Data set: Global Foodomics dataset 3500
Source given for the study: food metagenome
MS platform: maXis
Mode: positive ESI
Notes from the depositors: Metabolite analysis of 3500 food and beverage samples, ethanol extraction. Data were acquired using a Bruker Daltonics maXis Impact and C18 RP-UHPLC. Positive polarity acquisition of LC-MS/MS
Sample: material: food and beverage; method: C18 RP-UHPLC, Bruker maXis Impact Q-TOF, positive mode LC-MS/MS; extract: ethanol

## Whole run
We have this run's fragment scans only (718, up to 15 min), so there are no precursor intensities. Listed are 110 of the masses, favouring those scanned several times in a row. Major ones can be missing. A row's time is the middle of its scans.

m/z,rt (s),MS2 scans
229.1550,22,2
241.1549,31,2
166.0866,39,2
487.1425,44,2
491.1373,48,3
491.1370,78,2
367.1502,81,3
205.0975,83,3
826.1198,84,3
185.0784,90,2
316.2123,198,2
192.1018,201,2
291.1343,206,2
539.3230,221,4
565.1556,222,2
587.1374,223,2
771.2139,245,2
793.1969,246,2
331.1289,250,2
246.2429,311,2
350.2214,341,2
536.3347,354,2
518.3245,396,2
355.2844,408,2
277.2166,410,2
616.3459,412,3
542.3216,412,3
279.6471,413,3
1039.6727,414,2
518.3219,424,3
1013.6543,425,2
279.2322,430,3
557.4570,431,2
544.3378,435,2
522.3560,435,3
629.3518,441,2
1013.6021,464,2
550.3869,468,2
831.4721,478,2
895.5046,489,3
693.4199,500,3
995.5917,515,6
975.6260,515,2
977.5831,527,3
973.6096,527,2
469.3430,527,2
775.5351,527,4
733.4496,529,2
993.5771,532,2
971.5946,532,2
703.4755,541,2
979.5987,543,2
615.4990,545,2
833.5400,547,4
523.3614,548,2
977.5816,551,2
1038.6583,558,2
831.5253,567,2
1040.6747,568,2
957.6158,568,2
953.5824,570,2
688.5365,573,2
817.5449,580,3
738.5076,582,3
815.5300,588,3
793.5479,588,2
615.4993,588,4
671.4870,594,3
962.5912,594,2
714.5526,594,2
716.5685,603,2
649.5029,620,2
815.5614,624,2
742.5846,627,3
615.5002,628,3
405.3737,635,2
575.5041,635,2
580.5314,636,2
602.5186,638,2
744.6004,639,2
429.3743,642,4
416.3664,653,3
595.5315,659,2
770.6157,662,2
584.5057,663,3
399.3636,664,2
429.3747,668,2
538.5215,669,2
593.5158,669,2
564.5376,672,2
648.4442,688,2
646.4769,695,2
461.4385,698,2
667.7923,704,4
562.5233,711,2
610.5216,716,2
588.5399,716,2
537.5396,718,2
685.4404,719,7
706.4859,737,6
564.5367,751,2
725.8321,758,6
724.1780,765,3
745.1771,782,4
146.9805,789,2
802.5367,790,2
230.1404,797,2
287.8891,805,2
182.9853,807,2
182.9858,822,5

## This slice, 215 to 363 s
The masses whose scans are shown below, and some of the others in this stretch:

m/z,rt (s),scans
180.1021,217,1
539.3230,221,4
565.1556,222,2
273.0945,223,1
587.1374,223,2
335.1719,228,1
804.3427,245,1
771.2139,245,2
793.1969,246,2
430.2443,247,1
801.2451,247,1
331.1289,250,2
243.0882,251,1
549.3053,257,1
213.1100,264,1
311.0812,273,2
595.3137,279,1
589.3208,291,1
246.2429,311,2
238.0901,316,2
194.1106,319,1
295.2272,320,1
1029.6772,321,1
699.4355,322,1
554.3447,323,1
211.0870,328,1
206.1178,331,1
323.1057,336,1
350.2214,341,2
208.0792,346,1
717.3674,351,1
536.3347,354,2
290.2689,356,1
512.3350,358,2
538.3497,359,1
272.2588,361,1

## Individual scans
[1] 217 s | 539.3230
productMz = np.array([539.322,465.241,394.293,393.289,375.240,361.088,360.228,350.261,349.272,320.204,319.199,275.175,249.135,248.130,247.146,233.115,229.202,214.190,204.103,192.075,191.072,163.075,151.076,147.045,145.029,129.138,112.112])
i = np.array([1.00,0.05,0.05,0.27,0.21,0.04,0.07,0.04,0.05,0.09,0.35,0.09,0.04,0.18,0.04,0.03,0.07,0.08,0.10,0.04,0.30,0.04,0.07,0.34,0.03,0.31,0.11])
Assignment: Ion C30H43N4O5+, likely [M+H]+ of C30H42N4O5; structure open. (p = 0.97).
Peaks:
- 112.112 = C7H14N+
- 145.029 = C9H5O2+
- 147.045 = C9H7O2+
- 151.076 = C9H11O2+
- 163.075 = C10H11O2+
- 204.103 = C12H14NO2+
- 229.202 = C11H25N4O+
- 247.146 = C14H19N2O2+
- 319.199 = C13H27N4O5+
- 350.261 = C23H32N3+
- 360.228 = C20H30N3O3+
- 375.240 = C20H31N4O3+
- 465.241 = C27H33N2O5+
- 539.322 = C30H43N4O5+ (precursor)
Structure candidates for C30H42N4O5 [M+H]+, most likely first:
- COc1ccc(C=CC(=O)N2CCCCNCCCNC(c3ccc(O)cc3)CC(=O)NCCC2)cc1OC (in silico), p=0.13
- not listed, p=0.87

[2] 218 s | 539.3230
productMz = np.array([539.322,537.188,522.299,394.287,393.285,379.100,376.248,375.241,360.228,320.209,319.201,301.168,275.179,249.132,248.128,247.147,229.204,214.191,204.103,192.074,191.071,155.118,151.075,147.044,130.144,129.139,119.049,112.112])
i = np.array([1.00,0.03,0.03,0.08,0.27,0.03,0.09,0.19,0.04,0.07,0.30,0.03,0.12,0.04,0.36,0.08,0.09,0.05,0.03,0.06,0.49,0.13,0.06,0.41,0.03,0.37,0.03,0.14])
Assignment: Ion C30H43N4O5+, likely [M+H]+ of C30H42N4O5; structure open. (p = 0.99).
Peaks:
- 112.112 = C7H14N+
- 119.049 = C8H7O+
- 129.139 = C7H17N2+
- 147.044 = C9H7O2+
- 151.075 = C7H9N3O+•
- 155.118 = C8H15N2O+
- 191.071 = C11H11O3+
- 204.103 = C12H14NO2+
- 229.204 = C11H25N4O+
- 248.128 = C12H16N4O2+•
- 360.228 = C20H30N3O3+
- 375.241 = C20H31N4O3+
- 376.248 = C20H32N4O3+•
- 522.299 = C30H40N3O5+
- 539.322 = C30H43N4O5+ (precursor)
Structure candidates for C30H42N4O5 [M+H]+, most likely first:
- COc1ccc(C=CC(=O)N2CCCCNCCCNC(c3ccc(O)cc3)CC(=O)NCCC2)cc1OC (in silico), p=0.13
- not listed, p=0.87

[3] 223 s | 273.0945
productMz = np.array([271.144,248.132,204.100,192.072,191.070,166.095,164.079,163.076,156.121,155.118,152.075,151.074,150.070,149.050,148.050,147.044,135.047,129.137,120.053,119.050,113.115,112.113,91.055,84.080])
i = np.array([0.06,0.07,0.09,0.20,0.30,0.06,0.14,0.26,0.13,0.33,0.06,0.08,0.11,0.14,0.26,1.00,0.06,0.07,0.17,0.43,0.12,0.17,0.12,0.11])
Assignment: Small ions: 91.055 C7H7+. No formula scored well. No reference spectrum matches.

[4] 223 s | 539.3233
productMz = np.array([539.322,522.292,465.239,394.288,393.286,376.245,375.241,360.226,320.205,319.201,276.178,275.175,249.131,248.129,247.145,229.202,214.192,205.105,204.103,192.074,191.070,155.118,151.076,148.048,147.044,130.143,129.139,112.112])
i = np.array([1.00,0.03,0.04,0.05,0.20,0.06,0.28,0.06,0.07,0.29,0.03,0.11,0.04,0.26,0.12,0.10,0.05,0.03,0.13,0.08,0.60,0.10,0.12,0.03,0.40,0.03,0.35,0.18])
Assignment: Ion C30H43N4O5+, likely [M+H]+ of C30H42N4O5; structure open. (p = 0.99).
Peaks:
- 112.112 = C7H14N+
- 129.139 = C7H17N2+
- 147.044 = C9H7O2+
- 151.076 = C9H11O2+
- 155.118 = C8H15N2O+
- 191.070 = C11H11O3+
- 204.103 = C12H14NO2+
- 214.192 = C11H24N3O+
- 247.145 = C14H19N2O2+
- 248.129 = C14H18NO3+
- 375.241 = C20H31N4O3+
- 465.239 = C27H33N2O5+
- 539.322 = C30H43N4O5+ (precursor)
Structure candidates for C30H42N4O5 [M+H]+, most likely first:
- COc1ccc(C=CC(=O)N2CCCCNCCCNC(c3ccc(O)cc3)CC(=O)NCCC2)cc1OC (in silico), p=0.13
- not listed, p=0.87

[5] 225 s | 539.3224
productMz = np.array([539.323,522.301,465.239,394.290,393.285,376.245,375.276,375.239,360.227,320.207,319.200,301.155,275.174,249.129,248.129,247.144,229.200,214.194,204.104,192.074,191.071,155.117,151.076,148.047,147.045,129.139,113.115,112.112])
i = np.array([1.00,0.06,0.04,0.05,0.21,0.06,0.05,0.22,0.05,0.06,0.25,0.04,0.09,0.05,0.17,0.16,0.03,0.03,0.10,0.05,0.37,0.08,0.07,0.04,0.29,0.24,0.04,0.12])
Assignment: Ion C30H43N4O5+, likely [M+H]+ of C30H42N4O5; structure open. (p = 0.98).
Peaks:
- 112.112 = C7H14N+
- 129.139 = C7H17N2+
- 147.045 = C9H7O2+
- 151.076 = C9H11O2+
- 191.071 = C11H11O3+
- 247.144 = C14H19N2O2+
- 248.129 = C14H18NO3+
- 301.155 = C17H21N2O3+
- 375.276 = C21H35N4O2+
- 465.239 = C27H33N2O5+
- 522.301 = C30H40N3O5+
- 539.323 = C30H43N4O5+ (precursor)
Structure candidates for C30H42N4O5 [M+H]+, most likely first:
- COc1ccc(C=CC(=O)N2CCCCNCCCNC(c3ccc(O)cc3)CC(=O)NCCC2)cc1OC (in silico), p=0.13
- not listed, p=0.87

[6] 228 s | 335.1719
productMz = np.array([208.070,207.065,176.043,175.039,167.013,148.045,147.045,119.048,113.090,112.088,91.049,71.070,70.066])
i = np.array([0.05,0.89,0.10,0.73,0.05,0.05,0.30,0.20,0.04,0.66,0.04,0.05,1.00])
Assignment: Ion C16H23N4O4+, likely [M+H]+ of C16H22N4O4; structure open. (p = 0.82).
Peaks:
- 70.066 = C4H8N+
- 112.088 = C5H10N3+
- 119.048 = C6H5N3+•
- 147.045 = C9H7O2+
- 207.065 = C11H11O4+
Structure candidates for C16H22N4O4 [M+H]+, most likely first:
- COc1cc(C=CC(=O)NC2CCCN2C(=N)N)cc(OC)c1O (in silico), p=0.14
- not listed, p=0.86

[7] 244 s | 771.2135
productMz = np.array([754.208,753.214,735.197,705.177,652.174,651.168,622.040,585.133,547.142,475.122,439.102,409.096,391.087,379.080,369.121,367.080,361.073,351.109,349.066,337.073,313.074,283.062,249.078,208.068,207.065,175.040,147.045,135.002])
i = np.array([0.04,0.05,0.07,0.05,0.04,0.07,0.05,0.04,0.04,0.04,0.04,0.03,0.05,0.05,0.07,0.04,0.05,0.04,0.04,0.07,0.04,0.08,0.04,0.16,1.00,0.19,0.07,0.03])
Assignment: Composition C37H39O18+; not identified further. (p = 1.00).
Peaks:
- 147.045 = C9H7O2+
- 175.040 = C10H7O3+
- 207.065 = C11H11O4+
- 283.062 = C16H11O5+
- 337.073 = C19H13O6+
- 351.109 = C17H19O8+
- 361.073 = C21H13O6+
- 369.121 = C17H21O9+
- 735.197 = C37H35O16+

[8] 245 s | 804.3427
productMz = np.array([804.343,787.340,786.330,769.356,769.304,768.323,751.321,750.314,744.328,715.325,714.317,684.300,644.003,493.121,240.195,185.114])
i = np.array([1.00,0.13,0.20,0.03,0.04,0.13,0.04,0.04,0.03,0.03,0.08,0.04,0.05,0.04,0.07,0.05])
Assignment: Losses from the precursor: 2 H2O to 768.323, 3 H2O to 750.314. No formula scored well. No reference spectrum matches.

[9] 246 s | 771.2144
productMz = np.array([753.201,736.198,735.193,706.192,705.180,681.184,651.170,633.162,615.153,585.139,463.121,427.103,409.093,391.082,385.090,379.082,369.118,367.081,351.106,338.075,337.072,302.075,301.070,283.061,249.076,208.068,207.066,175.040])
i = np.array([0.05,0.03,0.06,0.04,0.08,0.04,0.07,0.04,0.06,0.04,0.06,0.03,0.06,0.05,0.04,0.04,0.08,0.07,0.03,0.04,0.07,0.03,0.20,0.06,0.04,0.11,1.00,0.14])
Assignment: Composition C37H39O18+; not identified further. (p = 1.00).
Peaks:
- 175.040 = C10H7O3+
- 207.066 = C11H11O4+
- 249.076 = C13H13O5+
- 283.061 = C16H11O5+
- 337.072 = C19H13O6+
- 379.082 = C21H15O7+
- 391.082 = C22H15O7+
- 409.093 = C22H17O8+
- 633.162 = C33H29O13+
- 735.193 = C37H35O16+

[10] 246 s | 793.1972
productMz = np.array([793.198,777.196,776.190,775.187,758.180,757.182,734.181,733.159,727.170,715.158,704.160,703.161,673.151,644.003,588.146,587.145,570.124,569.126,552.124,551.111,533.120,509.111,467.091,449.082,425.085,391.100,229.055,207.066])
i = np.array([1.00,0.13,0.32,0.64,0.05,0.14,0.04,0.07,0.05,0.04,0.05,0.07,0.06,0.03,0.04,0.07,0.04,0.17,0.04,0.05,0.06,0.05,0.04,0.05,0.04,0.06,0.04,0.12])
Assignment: Tentative composition C37H38NaO18+. This ion alone may not settle the call.

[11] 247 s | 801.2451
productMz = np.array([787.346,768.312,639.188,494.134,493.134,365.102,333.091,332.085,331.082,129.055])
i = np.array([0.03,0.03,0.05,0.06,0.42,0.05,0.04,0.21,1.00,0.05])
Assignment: Ion C35H45O21+, likely [M+H]+ of C35H44O21; structure open. (p = 0.95). Likely class: Flavonoids.
Peaks:
- 129.055 = C6H9O3+
- 331.082 = C17H15O7+
- 365.102 = C21H17O6+
- 493.134 = C23H25O12+
Structure candidates for C35H44O21 [M+H]+, most likely first:
- COc1ccc(-c2oc3cc(OC4OC(CO)C(O)C(O)C4O)cc(O)c3c(=O)c2OC2OC(COC3OC(C)C(O)C(O)C3O)C(O)C(O)C2O)cc1OC (in silico), p=0.17
- Tricin 7-rutinoside-4'-glucoside, COc1cc(-c2cc(=O)c3c(O)cc(OC4OC(COC5OC(C)C(O)C(O)C5O)C(O)C(O)C4O)cc3o2)cc(OC)c1OC1OC(CO)C(O)C(O)C1O, p=0.03
- not listed, p=0.80

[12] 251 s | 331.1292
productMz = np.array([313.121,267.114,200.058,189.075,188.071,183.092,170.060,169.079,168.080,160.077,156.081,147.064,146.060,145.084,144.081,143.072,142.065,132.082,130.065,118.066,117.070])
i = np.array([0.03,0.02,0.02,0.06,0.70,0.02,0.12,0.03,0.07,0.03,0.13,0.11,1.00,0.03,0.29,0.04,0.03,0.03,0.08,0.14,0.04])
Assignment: Small ions: 144.081 C10H10N+, 118.066 C8H8N+. No formula scored well. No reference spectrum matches.

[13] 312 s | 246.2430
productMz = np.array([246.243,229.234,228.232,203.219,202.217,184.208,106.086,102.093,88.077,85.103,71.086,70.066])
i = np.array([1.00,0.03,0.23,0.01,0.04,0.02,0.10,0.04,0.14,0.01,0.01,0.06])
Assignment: Composition C14H32NO2+; not identified further. (p = 1.00). Likely class: Fatty Acyls.
Peaks:
- 202.217 = C12H28NO+
- 228.232 = C14H30NO+
- 246.243 = C14H32NO2+ (precursor)

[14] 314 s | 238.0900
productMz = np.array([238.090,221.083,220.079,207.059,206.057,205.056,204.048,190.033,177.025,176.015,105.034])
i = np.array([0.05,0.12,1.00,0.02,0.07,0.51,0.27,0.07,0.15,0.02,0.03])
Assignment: Tentative composition C12H16NO2S+. (p = 0.70).
Peaks:
- 177.025 = C9H7NOS+•
- 190.033 = C10H8NOS+
- 204.048 = C11H10NOS+
- 205.056 = C11H11NOS+•
- 220.079 = C12H14NOS+
- 238.090 = C12H16NO2S+ (precursor)

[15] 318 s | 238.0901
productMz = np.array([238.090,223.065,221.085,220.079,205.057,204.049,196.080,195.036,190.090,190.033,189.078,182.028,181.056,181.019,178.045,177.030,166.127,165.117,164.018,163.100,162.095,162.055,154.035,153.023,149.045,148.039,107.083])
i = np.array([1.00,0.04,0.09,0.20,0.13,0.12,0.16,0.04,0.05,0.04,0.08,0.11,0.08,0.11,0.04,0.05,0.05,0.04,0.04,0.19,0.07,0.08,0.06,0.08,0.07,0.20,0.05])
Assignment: Tentative composition C12H16NO2S+. A better scan would help confirm this. (p = 0.69).
Peaks:
- 148.039 = C8H6NO2+
- 162.055 = C9H8NO2+
- 163.100 = C10H13NO+•
- 164.018 = C8H6NOS+
- 178.045 = C10H10OS+•
- 181.056 = C9H11NOS+•
- 182.028 = C8H8NO2S+
- 190.033 = C10H8NOS+
- 195.036 = C9H9NO2S+•
- 196.080 = C10H14NOS+
- 204.049 = C11H10NOS+
- 205.057 = C11H11NOS+•
- 220.079 = C12H14NOS+
- 238.090 = C12H16NO2S+ (precursor)

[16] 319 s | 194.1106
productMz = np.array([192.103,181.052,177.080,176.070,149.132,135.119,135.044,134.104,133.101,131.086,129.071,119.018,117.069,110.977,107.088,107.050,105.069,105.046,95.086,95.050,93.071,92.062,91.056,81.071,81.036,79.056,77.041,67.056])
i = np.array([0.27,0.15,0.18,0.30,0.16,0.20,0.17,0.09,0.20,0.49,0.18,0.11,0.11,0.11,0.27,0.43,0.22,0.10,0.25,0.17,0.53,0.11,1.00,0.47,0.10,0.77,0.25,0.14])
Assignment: No formula scored well. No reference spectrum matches.

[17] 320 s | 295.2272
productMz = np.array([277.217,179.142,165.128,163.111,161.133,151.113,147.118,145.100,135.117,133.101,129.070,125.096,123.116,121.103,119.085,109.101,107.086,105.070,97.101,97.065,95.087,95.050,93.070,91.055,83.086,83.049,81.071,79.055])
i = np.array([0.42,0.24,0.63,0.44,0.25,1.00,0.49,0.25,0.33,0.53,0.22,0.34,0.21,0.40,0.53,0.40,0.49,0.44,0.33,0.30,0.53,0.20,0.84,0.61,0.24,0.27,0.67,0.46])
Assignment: Composition C18H31O3+; not identified further. (p = 1.00).
Peaks:
- 79.055 = C6H7+
- 81.071 = C6H9+
- 83.049 = C5H7O+
- 83.086 = C6H11+
- 91.055 = C7H7+
- 93.070 = C7H9+
- 95.050 = C6H7O+
- 95.087 = C7H11+
- 97.065 = C6H9O+
- 97.101 = C7H13+
- 105.070 = C8H9+
- 107.086 = C8H11+
- 109.101 = C8H13+
- 119.085 = C9H11+
- 121.103 = C9H13+
- 125.096 = C8H13O+
- 129.070 = C10H9+
- 133.101 = C10H13+
- 135.117 = C10H15+
- 147.118 = C11H15+
- 151.113 = C10H15O+
- 161.133 = C12H17+
- 163.111 = C11H15O+
- 165.128 = C11H17O+
- 277.217 = C18H29O2+

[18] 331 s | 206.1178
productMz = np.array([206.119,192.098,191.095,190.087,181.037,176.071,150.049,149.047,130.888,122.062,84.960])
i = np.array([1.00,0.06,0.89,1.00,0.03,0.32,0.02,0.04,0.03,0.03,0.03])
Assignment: Ion C12H16NO2+, likely [M+H]+ of C12H15NO2; structure open. (p = 0.71).
Peaks:
- 176.071 = C10H10NO2+
- 190.087 = C11H12NO2+
- 191.095 = C11H13NO2+•
- 206.119 = C12H16NO2+ (precursor)

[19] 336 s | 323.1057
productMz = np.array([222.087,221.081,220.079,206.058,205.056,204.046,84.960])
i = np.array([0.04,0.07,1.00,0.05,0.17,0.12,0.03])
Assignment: Ion C15H19N2O4S+, likely [M+H]+ of C15H18N2O4S; structure open. (p = 0.75). Likely class: Carboxylic acids and derivatives.
Peaks:
- 205.056 = C11H11NOS+•
- 220.079 = C12H14NOS+

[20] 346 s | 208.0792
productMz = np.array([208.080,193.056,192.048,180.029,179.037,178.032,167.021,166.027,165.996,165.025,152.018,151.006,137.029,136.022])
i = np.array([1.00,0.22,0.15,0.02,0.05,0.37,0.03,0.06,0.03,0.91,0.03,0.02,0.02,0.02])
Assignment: Ion C11H14NOS+, likely [M+H]+ of C11H13NOS; structure open. (p = 0.96).
Peaks:
- 165.025 = C8H7NOS+•
- 178.032 = C9H8NOS+
- 192.048 = C10H10NOS+
- 193.056 = C10H11NOS+•
- 208.080 = C11H14NOS+ (precursor)

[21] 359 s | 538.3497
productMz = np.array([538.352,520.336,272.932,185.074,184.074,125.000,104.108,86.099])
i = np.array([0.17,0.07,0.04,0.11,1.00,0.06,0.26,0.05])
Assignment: [M+H]+ of LPC 18:1;O, C26H52NO8P. (p = 0.90).
Peaks:
- 104.108 = C5H14NO+
- 125.000 = C2H6O4P+
- 184.074 = C5H15NO4P+
- 538.352 = C26H53NO8P+ (precursor)

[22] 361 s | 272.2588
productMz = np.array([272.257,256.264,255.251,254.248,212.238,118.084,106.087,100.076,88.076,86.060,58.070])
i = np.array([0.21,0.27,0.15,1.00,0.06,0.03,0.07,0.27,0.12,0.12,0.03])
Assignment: Ion C16H34NO2+, likely [M+H]+ of C16H33NO2; structure open. (p = 0.79).
Peaks:
- 86.060 = C4H8NO+
- 88.076 = C4H10NO+
- 100.076 = C5H10NO+
- 106.087 = C4H12NO2+
- 212.238 = C14H30N+
- 254.248 = C16H32NO+
- 272.257 = C16H34NO2+ (precursor)
Structure candidates for C16H33NO2 [M+H]+, most likely first:
- CCCCCCCCCCCCN1CCOC(O)C1 (in silico), p=0.11
- not listed, p=0.89

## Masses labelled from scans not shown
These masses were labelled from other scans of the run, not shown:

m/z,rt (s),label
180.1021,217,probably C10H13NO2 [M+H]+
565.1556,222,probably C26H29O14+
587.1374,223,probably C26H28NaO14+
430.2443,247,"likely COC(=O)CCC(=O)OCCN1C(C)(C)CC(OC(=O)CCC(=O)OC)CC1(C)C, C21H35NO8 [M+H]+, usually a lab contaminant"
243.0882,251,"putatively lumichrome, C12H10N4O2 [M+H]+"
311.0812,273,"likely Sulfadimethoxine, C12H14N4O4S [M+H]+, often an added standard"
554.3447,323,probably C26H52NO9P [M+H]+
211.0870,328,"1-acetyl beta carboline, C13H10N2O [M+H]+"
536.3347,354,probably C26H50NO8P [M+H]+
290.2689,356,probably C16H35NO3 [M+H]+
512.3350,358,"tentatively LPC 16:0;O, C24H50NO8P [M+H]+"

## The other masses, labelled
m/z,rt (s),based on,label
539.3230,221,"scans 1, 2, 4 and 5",probably C30H42N4O5 [M+H]+
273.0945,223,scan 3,no label
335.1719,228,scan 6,probably C16H22N4O4 [M+H]+
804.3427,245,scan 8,no label
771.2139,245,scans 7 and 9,C37H39O18+
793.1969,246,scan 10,tentatively C37H38NaO18+
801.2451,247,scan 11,probably C35H44O21 [M+H]+
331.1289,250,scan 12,no label
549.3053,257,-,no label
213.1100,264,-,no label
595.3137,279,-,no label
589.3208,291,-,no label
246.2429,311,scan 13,C14H32NO2+
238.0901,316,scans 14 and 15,tentatively C12H16NO2S+
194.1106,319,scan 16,no label
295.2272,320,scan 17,C18H31O3+
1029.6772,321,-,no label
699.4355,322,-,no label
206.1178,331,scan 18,probably C12H15NO2 [M+H]+
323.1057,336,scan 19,probably C15H18N2O4S [M+H]+
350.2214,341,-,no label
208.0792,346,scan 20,probably C11H13NOS [M+H]+
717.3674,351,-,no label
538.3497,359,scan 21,"LPC 18:1;O, C26H52NO8P [M+H]+"
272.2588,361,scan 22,probably C16H33NO2 [M+H]+